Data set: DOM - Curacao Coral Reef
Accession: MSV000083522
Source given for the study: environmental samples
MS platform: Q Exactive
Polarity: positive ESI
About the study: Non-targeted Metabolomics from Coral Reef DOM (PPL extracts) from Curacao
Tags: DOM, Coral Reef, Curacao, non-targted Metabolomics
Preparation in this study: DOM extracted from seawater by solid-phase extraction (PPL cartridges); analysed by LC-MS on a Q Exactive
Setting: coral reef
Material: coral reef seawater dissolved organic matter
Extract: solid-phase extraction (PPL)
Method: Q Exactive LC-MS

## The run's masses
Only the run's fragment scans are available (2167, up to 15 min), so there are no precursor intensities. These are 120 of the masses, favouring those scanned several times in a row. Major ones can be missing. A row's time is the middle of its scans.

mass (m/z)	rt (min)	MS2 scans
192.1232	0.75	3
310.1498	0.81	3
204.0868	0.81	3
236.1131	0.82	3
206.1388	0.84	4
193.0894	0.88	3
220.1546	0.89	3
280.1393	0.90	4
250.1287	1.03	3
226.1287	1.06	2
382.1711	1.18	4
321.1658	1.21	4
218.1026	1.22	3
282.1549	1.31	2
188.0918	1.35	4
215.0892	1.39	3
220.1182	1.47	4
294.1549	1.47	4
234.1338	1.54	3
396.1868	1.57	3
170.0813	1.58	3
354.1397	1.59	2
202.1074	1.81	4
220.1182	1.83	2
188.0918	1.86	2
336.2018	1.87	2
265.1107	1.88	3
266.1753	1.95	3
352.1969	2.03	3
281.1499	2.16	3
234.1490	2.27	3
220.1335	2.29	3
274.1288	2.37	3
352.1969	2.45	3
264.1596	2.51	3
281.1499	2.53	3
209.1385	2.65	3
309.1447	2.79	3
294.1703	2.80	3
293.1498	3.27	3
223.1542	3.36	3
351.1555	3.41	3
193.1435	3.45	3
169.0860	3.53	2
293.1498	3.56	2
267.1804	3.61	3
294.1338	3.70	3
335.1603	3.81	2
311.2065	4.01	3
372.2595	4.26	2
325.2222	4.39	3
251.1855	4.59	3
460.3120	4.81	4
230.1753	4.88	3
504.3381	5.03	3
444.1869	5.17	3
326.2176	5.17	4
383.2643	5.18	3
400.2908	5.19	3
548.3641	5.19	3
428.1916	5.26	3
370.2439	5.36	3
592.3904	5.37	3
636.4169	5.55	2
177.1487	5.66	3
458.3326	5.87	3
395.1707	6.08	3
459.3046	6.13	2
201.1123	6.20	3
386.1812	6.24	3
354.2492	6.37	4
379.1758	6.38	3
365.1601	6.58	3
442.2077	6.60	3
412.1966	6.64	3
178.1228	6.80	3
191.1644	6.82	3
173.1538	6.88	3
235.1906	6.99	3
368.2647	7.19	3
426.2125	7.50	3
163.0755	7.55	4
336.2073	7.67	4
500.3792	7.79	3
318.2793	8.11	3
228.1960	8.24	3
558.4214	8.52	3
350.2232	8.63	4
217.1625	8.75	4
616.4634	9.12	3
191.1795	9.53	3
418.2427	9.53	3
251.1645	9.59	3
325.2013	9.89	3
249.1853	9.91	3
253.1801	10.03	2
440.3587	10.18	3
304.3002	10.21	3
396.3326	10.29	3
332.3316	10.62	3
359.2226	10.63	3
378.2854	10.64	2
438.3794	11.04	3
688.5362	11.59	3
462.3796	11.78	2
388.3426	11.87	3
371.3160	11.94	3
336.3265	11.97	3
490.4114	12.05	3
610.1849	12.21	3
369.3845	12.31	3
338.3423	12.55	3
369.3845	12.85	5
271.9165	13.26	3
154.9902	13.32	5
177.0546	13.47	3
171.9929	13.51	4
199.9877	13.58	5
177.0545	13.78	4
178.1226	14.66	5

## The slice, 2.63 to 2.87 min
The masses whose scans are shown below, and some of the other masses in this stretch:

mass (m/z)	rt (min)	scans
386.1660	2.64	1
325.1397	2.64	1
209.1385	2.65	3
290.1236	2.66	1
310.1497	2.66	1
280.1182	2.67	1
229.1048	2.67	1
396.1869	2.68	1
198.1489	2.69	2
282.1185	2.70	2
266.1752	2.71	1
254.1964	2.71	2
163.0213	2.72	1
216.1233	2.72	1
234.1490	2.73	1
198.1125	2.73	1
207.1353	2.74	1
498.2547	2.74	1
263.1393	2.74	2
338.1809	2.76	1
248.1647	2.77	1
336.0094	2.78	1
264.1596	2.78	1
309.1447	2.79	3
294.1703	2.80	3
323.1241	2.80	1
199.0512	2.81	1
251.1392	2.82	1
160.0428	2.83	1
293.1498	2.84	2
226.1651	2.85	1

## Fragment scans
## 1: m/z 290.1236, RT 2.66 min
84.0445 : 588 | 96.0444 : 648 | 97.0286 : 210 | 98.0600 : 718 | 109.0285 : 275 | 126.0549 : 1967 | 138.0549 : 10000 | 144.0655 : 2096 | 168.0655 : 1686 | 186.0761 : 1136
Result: The ion is C12H20NO7+. (p = 1.00).
Peak assignments:
  84.0445 C4H6NO+
  96.0444 C5H6NO+
  98.0600 C5H8NO+
  126.0549 C6H8NO2+
  138.0549 C7H8NO2+
  144.0655 C6H10NO3+
  168.0655 C8H10NO3+
  186.0761 C8H12NO4+

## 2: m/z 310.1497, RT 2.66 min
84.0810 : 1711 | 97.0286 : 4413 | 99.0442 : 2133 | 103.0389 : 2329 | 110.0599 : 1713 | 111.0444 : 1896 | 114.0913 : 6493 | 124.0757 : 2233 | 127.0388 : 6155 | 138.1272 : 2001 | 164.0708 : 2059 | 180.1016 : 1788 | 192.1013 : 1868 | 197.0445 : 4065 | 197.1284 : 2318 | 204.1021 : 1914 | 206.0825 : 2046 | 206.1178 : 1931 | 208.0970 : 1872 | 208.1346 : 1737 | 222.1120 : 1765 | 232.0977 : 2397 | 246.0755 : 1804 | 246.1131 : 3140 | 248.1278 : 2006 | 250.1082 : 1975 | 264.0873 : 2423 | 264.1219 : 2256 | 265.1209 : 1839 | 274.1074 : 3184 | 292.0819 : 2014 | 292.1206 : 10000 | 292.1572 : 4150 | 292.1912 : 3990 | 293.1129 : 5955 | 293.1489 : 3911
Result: Fragments with one fitting formula: 114.0913 C6H12NO+, 110.0599 C6H8NO+, 103.0389 C4H7O3+, 99.0442 C5H7O2+, 97.0286 C5H5O2+, 84.0810 C5H10N+. Possible markers: 84.0810 (lysine or pipecolate immonium). No confident formula. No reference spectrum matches.

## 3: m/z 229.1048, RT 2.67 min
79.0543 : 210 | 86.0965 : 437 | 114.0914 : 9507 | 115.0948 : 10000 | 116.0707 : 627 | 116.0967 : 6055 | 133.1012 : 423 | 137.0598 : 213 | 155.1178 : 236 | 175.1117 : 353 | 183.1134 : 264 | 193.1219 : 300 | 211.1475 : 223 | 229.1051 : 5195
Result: The ion is C9H18NaO5+. This ion alone may not settle the call. Much of the strong signal is not assigned to this ion.

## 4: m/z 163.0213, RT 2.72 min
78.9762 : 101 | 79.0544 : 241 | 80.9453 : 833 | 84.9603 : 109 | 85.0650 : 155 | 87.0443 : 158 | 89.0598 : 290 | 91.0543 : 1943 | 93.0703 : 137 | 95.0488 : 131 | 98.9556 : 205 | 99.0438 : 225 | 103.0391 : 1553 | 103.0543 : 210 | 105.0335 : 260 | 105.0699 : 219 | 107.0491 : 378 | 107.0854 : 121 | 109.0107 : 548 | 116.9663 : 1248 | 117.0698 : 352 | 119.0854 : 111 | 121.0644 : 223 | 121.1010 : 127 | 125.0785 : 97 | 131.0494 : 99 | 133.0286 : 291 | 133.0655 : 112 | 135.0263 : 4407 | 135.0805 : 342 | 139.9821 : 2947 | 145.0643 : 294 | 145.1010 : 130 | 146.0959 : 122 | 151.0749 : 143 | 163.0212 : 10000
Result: Precursor loses CO to 135.0263. Fragments with one fitting formula: 91.0543 C7H7+. Possible markers: 91.0543 (benzyl or tropylium). No confident formula. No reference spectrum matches.

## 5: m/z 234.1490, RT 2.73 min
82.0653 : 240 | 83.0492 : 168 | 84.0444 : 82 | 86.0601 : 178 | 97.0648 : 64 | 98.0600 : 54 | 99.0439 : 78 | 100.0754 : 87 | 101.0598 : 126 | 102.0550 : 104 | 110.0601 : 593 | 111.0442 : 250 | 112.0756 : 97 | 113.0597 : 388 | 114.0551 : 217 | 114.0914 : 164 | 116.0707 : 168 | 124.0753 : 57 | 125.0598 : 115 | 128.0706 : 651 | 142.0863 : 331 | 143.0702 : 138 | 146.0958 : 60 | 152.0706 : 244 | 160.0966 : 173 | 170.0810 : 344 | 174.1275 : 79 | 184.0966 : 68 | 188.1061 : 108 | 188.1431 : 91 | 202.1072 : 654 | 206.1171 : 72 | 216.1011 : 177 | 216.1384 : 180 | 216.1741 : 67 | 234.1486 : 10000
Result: The ion is C14H20NO2+. (p = 0.99).
Peak assignments:
  82.0653 C5H8N+
  83.0492 C5H7O+
  84.0444 C4H6NO+
  86.0601 C4H8NO+
  97.0648 C6H9O+
  98.0600 C5H8NO+
  99.0439 C5H7O2+
  100.0754 C5H10NO+
  101.0598 C5H9O2+
  102.0550 C4H8NO2+
  110.0601 C6H8NO+
  111.0442 C6H7O2+
  112.0756 C6H10NO+
  113.0597 C6H9O2+
  114.0551 C5H8NO2+
  114.0914 C6H12NO+
  116.0707 C5H10NO2+
  124.0753 C7H10NO+
  125.0598 C7H9O2+
  128.0706 C6H10NO2+
  142.0863 C7H12NO2+ (loss of C7H8)
  146.0958 C10H12N+ (loss of C4H8O2)
  152.0706 C8H10NO2+ (loss of C6H10)
  174.1275 C12H16N+ (loss of C2H4O2)
  188.1061 C12H14NO+ (loss of C2H6O)
  188.1431 C13H18N+ (loss of CH2O2)
  206.1171 C12H16NO2+ (loss of C2H4)
  216.1384 C14H18NO+ (loss of H2O)
  234.1486 C14H20NO2+ precursor

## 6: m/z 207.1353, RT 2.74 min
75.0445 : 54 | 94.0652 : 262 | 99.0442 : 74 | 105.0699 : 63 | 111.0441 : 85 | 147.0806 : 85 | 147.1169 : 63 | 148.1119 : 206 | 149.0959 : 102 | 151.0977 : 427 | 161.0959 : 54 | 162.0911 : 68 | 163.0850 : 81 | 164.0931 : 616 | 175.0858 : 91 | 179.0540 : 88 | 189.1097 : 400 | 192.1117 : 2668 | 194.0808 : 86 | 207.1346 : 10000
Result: Best ion formula, uncertain: C9H15N6+. (p = 0.55).
Peak assignments:
  94.0652 C6H8N+
  151.0977 C7H11N4+ (loss of C2H4N2)
  164.0931 C7H10N5+ (loss of C2H5N)
  192.1117 C8H12N6+•
  207.1346 C9H15N6+ precursor

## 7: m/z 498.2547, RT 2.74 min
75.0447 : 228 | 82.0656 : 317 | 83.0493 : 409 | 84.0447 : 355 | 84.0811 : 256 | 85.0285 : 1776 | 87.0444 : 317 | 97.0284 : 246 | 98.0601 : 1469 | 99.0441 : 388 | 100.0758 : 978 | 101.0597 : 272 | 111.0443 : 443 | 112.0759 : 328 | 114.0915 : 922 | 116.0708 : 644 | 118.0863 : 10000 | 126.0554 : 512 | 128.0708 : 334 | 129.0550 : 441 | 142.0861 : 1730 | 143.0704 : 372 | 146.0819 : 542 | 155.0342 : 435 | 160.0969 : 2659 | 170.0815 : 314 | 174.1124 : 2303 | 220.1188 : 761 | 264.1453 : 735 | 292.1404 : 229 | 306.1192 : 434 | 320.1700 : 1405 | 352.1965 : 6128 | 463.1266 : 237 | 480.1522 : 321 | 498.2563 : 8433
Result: Ion C21H40NO12+, likely [M+H]+ of C21H39NO12; structure open. (p = 0.72).
Peak assignments:
  83.0493 C5H7O+
  85.0285 C4H5O2+
  98.0601 C5H8NO+
  100.0758 C5H10NO+
  111.0443 C6H7O2+
  114.0915 C6H12NO+
  116.0708 C5H10NO2+
  118.0863 C5H12NO2+
  126.0554 C6H8NO2+
  129.0550 C6H9O3+
  142.0861 C7H12NO2+
  146.0819 C6H12NO3+
  155.0342 C7H7O4+
  160.0969 C7H14NO3+
  174.1124 C8H16NO3+
  220.1188 C9H18NO5+
  306.1192 C12H20NO8+
  320.1700 C14H26NO7+
  352.1965 C15H30NO8+
  498.2563 C21H40NO12+ precursor

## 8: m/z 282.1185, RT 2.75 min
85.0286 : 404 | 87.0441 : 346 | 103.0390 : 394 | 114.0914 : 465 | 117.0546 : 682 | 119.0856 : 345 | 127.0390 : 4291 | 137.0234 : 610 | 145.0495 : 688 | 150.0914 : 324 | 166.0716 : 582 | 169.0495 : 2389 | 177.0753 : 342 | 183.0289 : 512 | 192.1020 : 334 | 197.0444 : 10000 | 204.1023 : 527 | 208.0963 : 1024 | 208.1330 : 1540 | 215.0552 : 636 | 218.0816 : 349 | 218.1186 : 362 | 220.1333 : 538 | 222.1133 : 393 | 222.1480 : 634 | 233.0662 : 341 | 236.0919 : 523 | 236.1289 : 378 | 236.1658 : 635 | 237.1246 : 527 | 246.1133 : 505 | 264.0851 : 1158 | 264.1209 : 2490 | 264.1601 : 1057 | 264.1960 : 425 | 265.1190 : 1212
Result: Ion C10H20NO8+, likely [M+NH4]+ of C10H16O8; structure open. (p = 0.88).
Peak assignments:
  85.0286 C4H5O2+
  117.0546 C5H9O3+
  127.0390 C6H7O3+
  137.0234 C7H5O3+
  145.0495 C6H9O4+
  166.0716 C5H12NO5+
  169.0495 C8H9O4+
  183.0289 C8H7O5+
  197.0444 C9H9O5+
  215.0552 C9H11O6+

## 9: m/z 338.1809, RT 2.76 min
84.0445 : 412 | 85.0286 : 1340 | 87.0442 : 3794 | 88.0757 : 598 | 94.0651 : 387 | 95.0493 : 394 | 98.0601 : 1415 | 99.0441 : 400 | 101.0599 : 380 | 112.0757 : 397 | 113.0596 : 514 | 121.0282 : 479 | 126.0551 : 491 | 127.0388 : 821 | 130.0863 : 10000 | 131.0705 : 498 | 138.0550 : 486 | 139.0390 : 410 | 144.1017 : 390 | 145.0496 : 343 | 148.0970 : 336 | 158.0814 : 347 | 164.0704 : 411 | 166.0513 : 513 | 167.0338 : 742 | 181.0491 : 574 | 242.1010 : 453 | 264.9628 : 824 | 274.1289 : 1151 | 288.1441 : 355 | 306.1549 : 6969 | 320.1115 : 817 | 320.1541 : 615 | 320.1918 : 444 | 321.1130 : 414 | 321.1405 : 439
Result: Ion C14H28NO8+, likely [M+H]+ of C14H27NO8; structure open. This scan alone may not settle the call. (p = 0.82).
Peak assignments:
  84.0445 C4H6NO+
  85.0286 C4H5O2+
  87.0442 C4H7O2+
  88.0757 C4H10NO+
  98.0601 C5H8NO+
  99.0441 C5H7O2+
  113.0596 C6H9O2+
  121.0282 C7H5O2+
  126.0551 C6H8NO2+
  127.0388 C6H7O3+
  130.0863 C6H12NO2+
  131.0705 C6H11O3+
  138.0550 C7H8NO2+
  139.0390 C7H7O3+
  164.0704 C9H10NO2+
  167.0338 C8H7O4+
  181.0491 C9H9O4+
  274.1289 C12H20NO6+
  306.1549 C13H24NO7+ (loss of CH4O)

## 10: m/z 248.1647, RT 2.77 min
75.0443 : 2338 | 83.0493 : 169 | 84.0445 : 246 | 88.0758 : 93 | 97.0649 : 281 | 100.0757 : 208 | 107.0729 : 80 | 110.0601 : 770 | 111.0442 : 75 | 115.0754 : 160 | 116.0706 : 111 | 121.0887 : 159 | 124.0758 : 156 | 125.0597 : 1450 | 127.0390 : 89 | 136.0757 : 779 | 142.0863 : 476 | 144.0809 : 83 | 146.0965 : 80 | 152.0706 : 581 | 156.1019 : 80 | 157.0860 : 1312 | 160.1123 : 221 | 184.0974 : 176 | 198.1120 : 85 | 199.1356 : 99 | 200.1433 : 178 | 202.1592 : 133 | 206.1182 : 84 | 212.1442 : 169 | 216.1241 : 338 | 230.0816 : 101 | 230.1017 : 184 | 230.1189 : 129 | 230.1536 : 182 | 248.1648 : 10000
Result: The ion is C15H22NO2+. (p = 1.00).
Peak assignments:
  75.0443 C3H7O2+
  83.0493 C5H7O+
  84.0445 C4H6NO+
  97.0649 C6H9O+
  100.0757 C5H10NO+
  110.0601 C6H8NO+
  115.0754 C6H11O2+
  116.0706 C5H10NO2+
  124.0758 C7H10NO+
  125.0597 C7H9O2+
  136.0757 C8H10NO+
  142.0863 C7H12NO2+
  152.0706 C8H10NO2+ (loss of C7H12)
  160.1123 C11H14N+ (loss of C4H8O2)
  200.1433 C14H18N+ (loss of CH4O2)
  202.1592 C14H20N+ (loss of CH2O2)
  212.1442 C15H18N+ (loss of 2 H2O)
  230.1536 C15H20NO+ (loss of H2O)
  248.1648 C15H22NO2+ precursor

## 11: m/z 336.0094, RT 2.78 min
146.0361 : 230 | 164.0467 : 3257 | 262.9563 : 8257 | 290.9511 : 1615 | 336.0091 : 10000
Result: Precursor loses C2H7N to 290.9511. Candidate ion formulas, none certain: C8H12NNaO10P+, score 0.43; C15H11ClNO4S+, score 0.13. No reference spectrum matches.

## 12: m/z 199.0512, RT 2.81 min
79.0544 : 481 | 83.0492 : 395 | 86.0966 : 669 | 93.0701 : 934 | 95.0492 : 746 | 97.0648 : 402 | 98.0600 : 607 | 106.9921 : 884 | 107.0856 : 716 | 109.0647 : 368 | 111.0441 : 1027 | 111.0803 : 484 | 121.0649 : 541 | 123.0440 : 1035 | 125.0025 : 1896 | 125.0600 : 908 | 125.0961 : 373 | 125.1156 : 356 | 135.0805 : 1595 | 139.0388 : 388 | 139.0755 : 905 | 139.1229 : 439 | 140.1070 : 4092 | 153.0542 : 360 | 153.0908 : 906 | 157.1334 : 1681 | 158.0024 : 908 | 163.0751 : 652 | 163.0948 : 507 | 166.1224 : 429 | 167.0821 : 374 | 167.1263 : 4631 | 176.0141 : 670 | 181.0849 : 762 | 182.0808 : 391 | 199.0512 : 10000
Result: The ion is C6H12N2NaO2S+. This ion alone may not settle the call.

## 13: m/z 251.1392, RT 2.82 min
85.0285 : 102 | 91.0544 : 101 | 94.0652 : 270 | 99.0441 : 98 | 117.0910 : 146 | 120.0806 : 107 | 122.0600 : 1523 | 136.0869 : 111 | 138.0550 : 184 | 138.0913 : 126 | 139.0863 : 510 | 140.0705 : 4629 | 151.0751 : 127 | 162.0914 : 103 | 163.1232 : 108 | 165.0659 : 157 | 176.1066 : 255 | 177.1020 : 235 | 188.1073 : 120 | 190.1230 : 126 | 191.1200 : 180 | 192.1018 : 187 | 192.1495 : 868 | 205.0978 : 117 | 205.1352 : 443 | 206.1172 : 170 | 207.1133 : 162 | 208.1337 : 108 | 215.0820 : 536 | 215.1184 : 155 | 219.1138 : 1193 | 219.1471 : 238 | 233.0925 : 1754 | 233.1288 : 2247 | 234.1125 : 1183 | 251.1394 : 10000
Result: Ion C13H19N2O3+, likely [M+H]+ of C13H18N2O3; structure open. (p = 0.87).
Structure candidates for C13H18N2O3 [M+H]+, most likely first:
  Cladosin C (major tautomer), CC(C)=C1NC(=O)C(C(=N)C=CCC(C)O)=C1O: 14%
  something else: 86%
Peak assignments:
  94.0652 C6H8N+
  122.0600 C7H8NO+
  139.0863 C7H11N2O+
  140.0705 C7H10NO2+
  176.1066 C11H14NO+ (loss of C2H5NO2)
  177.1020 C10H13N2O+ (loss of C3H6O2)
  192.1018 C11H14NO2+ (loss of C2H5NO)
  219.1138 C12H15N2O2+ (loss of CH4O)
  233.1288 C13H17N2O2+ (loss of H2O)
  234.1125 C13H16NO3+ (loss of NH3)
  251.1394 C13H19N2O3+ precursor

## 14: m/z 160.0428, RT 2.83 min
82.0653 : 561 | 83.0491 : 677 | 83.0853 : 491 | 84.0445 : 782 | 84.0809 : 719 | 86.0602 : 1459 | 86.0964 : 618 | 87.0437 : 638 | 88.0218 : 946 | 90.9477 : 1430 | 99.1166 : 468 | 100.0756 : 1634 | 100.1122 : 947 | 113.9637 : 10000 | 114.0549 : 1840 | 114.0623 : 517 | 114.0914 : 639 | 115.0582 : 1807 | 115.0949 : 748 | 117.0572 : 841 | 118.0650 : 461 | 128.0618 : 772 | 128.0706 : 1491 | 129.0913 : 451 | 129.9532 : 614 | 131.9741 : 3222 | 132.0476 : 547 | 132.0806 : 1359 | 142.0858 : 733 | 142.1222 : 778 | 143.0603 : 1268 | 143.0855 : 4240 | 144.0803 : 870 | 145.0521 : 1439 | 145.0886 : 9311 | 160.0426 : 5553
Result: Best ion formula, uncertain: C6H10NO2S+.

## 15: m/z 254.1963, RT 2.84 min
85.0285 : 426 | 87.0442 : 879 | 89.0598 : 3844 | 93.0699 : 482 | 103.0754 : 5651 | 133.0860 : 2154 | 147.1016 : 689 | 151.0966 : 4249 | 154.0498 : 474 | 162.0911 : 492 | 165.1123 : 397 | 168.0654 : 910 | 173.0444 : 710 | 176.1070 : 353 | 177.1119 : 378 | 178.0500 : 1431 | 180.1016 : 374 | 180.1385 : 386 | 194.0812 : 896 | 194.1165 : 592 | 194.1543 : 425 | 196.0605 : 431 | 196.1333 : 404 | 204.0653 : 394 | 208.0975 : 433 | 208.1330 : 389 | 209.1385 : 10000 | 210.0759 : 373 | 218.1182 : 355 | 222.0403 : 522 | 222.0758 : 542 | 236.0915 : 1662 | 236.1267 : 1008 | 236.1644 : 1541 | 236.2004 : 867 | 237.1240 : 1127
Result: Ion C11H28NO5+, likely [M+NH4]+ of C11H24O5; structure open. (p = 0.84).
Peak assignments:
  85.0285 C4H5O2+
  87.0442 C4H7O2+
  89.0598 C4H9O2+
  93.0699 C7H9+
  103.0754 C5H11O2+
  133.0860 C6H13O3+
  151.0966 C6H15O4+
  209.1385 C9H21O5+ (loss of C2H7N)

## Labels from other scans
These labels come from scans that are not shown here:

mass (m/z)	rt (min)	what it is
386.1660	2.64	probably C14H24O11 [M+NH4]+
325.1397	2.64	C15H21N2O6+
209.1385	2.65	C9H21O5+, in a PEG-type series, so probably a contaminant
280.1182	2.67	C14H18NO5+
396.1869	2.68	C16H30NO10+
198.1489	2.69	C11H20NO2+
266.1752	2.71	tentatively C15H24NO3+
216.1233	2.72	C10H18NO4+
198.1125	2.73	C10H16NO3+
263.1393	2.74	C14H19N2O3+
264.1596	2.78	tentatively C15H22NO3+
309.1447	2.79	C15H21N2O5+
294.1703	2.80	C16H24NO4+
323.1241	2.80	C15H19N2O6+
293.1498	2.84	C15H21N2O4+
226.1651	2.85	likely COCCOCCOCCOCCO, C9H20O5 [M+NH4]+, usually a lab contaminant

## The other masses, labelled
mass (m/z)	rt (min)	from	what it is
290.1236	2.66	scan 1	C12H20NO7+
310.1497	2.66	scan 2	unassigned
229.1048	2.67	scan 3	probably C9H18NaO5+ (the spectrum may be mixed)
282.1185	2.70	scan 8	probably C10H16O8 [M+NH4]+
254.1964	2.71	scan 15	probably C11H24O5 [M+NH4]+
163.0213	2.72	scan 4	unassigned
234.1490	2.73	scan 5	C14H20NO2+
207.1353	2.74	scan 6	tentatively C9H15N6+
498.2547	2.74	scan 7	probably C21H39NO12 [M+H]+
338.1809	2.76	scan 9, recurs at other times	probably C14H27NO8 [M+H]+ (perhaps background, or a peak's tail)
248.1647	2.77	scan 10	C15H22NO2+
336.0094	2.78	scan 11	unassigned
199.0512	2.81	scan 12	probably C6H12N2NaO2S+
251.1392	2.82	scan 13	probably C13H18N2O3 [M+H]+
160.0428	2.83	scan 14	tentatively C6H10NO2S+